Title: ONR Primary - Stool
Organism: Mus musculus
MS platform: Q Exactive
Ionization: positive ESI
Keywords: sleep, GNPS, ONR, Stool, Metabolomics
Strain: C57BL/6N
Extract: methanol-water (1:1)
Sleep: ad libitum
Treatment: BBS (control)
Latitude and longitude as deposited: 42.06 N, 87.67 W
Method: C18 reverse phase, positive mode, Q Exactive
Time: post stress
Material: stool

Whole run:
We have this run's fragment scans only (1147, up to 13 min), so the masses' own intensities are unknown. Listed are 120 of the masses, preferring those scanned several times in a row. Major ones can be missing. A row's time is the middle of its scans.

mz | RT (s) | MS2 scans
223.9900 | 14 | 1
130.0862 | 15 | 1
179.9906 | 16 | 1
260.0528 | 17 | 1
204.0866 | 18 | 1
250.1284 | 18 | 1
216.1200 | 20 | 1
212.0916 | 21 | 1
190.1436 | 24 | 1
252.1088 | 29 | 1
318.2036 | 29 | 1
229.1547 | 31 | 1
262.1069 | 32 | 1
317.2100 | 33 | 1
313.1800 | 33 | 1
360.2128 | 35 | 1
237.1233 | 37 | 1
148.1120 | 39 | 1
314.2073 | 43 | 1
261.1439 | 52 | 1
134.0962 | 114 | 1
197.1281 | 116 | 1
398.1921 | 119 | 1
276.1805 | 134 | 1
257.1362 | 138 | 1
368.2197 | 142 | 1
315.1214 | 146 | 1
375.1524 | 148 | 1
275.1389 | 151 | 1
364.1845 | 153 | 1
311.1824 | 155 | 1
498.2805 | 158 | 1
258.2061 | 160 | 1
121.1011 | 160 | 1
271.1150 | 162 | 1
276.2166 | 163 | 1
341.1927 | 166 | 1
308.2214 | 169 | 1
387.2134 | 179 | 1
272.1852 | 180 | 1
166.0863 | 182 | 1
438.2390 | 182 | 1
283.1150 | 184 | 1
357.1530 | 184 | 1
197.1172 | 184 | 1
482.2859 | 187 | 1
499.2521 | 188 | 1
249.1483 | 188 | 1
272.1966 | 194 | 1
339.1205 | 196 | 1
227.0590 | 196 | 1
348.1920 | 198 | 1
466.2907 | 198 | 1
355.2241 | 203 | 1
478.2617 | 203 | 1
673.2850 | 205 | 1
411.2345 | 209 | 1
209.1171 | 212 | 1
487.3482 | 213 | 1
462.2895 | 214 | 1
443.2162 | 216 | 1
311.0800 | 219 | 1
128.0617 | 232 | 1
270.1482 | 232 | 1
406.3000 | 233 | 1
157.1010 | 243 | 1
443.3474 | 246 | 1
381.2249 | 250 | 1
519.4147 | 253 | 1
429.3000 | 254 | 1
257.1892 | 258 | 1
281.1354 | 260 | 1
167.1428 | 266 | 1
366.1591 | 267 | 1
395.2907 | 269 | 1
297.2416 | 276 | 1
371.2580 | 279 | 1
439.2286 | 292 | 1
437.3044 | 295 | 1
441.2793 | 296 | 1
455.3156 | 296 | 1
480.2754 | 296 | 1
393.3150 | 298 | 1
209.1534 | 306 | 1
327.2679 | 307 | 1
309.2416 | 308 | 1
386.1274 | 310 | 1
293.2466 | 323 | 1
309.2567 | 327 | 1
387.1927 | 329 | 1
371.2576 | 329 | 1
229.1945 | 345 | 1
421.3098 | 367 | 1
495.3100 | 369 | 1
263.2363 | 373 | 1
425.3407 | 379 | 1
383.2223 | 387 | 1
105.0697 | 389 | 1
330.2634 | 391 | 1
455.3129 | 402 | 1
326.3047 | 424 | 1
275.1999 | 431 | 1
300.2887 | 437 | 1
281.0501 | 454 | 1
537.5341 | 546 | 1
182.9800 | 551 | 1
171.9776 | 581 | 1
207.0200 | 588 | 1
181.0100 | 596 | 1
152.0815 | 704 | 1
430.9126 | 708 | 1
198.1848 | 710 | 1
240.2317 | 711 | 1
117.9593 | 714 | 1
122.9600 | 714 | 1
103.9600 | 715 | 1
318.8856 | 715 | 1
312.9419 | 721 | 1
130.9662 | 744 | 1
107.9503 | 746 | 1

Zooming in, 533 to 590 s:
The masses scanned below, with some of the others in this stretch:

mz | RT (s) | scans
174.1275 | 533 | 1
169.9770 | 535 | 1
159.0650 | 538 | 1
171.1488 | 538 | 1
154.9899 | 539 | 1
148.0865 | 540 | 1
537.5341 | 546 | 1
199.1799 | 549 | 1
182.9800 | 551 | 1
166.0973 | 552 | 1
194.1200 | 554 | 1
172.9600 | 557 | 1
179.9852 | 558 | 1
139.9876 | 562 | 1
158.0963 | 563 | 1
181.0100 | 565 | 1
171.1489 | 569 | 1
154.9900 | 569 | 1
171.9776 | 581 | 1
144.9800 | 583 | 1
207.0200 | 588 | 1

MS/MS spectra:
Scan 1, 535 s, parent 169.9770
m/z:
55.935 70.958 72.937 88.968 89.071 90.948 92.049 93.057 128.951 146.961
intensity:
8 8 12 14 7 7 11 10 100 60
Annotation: Reads as inorganic or metal-containing ion. (p = 0.80)

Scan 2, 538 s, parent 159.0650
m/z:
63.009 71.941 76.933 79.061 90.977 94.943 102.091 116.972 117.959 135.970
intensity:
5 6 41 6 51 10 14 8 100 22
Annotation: Reads as inorganic or metal-containing ion. (p = 0.80)

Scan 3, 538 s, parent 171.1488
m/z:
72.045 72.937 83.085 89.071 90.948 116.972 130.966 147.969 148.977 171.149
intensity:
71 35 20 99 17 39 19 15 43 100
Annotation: Tentatively 3-Cyclohexyl-1,1-dimethylurea, CN(C)C(=O)NC1CCCCC1 (C9H18N2O, [M+H]+).

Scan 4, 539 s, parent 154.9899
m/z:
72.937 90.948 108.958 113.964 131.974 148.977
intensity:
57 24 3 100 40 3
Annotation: Reads as inorganic or metal-containing ion. (p = 0.80)

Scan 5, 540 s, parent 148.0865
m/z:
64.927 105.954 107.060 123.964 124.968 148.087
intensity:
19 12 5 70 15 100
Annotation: Best ion formula, uncertain: C8H10N3+. Much of the strong signal is not assigned to this ion.

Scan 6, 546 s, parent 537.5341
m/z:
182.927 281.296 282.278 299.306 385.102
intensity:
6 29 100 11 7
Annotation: Likely formula C34H68N2O2 ([M+H]+, ion C34H69N2O2+).

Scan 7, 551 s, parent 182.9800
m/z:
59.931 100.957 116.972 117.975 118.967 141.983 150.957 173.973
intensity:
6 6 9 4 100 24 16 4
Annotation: Reads as inorganic or metal-containing ion. (p = 0.80)

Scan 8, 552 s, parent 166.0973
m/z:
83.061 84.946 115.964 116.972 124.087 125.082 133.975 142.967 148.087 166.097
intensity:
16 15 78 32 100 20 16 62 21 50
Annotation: Likely formula C8H11N3O ([M+H]+, ion C8H12N3O+). Much of the strong signal is not assigned to this ion.

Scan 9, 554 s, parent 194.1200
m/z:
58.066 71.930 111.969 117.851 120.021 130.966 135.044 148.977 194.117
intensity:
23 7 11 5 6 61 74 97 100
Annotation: Likely formula C11H15NO2 ([M+H]+, ion C11H16NO2+).

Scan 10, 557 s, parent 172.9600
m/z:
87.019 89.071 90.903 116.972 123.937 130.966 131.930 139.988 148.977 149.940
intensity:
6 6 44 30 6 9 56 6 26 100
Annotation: Reads as inorganic or metal-containing ion. (p = 0.80)

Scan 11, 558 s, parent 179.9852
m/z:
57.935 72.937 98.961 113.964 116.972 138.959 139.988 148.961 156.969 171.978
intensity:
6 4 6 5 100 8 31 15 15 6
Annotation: Reads as iron adduct ion (FeC5H6N3O+). (p = 0.97)

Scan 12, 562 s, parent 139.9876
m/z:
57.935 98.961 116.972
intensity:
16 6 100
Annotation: Reads as inorganic or metal-containing ion. (p = 0.80)

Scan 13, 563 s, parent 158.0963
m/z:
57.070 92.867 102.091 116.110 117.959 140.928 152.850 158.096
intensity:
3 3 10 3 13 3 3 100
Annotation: Reads as inorganic or metal-containing ion. A better scan would help confirm this. (p = 0.78)

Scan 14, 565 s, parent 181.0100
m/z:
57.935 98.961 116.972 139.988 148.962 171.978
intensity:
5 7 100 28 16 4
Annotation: Reads as inorganic or metal-containing ion. (p = 0.80)

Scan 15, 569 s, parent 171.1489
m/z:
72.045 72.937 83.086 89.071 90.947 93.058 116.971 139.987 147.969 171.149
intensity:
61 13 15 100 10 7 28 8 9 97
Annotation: Tentatively 3-Cyclohexyl-1,1-dimethylurea, CN(C)C(=O)NC1CCCCC1 (C9H18N2O, [M+H]+). (p = 0.58).
Assigned peaks:
  171.149 = C9H19N2O+ precursor
  89.071 = C3H9N2O+
  83.086 = C6H11+
  72.045 = C3H6NO+
Structure candidates for C9H18N2O [M+H]+, most likely first:
  3-Cyclohexyl-1,1-dimethylurea, CN(C)C(=O)NC1CCCCC1 58%
  none of these 42%

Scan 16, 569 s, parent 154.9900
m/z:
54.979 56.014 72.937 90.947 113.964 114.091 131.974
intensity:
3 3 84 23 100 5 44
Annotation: Reads as inorganic or metal-containing ion. (p = 0.80)

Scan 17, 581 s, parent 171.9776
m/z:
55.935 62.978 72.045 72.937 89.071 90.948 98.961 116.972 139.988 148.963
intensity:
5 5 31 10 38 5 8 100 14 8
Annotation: No formula scored well. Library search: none.

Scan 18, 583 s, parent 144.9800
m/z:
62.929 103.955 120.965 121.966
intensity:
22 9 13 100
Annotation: Reads as inorganic or metal-containing ion. (p = 0.80)

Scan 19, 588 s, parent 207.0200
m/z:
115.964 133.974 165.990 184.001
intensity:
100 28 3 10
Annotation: Reads as inorganic or metal-containing ion. A better scan would help confirm this. (p = 0.78)

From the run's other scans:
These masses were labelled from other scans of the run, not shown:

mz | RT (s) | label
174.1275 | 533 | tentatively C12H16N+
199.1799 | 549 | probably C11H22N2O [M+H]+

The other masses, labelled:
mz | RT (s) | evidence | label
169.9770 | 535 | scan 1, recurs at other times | probably an inorganic or metal-containing ion (perhaps background, or a peak's tail)
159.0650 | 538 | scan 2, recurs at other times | probably an inorganic or metal-containing ion (perhaps background, or a peak's tail)
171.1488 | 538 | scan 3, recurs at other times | tentatively 3-Cyclohexyl-1,1-dimethylurea, C9H18N2O [M+H]+ (perhaps background, or a peak's tail)
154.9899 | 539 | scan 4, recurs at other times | probably an inorganic or metal-containing ion (perhaps background, or a peak's tail)
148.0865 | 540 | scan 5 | tentatively C8H10N3+ (the spectrum may be mixed)
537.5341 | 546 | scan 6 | probably C34H68N2O2 [M+H]+
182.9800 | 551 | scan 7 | probably an inorganic or metal-containing ion
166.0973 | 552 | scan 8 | probably C8H11N3O [M+H]+ (the spectrum may be mixed)
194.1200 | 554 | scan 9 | probably C11H15NO2 [M+H]+
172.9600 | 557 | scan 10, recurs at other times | probably an inorganic or metal-containing ion (perhaps background, or a peak's tail)
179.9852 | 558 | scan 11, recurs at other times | probably an iron adduct ion (perhaps background, or a peak's tail)
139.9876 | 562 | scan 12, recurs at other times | probably an inorganic or metal-containing ion (perhaps background, or a peak's tail)
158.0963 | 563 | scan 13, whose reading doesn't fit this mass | unlabelled
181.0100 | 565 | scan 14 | probably an inorganic or metal-containing ion
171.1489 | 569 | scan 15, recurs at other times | tentatively 3-Cyclohexyl-1,1-dimethylurea, C9H18N2O [M+H]+ (perhaps background, or a peak's tail)
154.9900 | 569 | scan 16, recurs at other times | probably an inorganic or metal-containing ion (perhaps background, or a peak's tail)
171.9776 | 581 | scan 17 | unlabelled
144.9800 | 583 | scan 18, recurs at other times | probably an inorganic or metal-containing ion (perhaps background, or a peak's tail)
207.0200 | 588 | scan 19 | probably an inorganic or metal-containing ion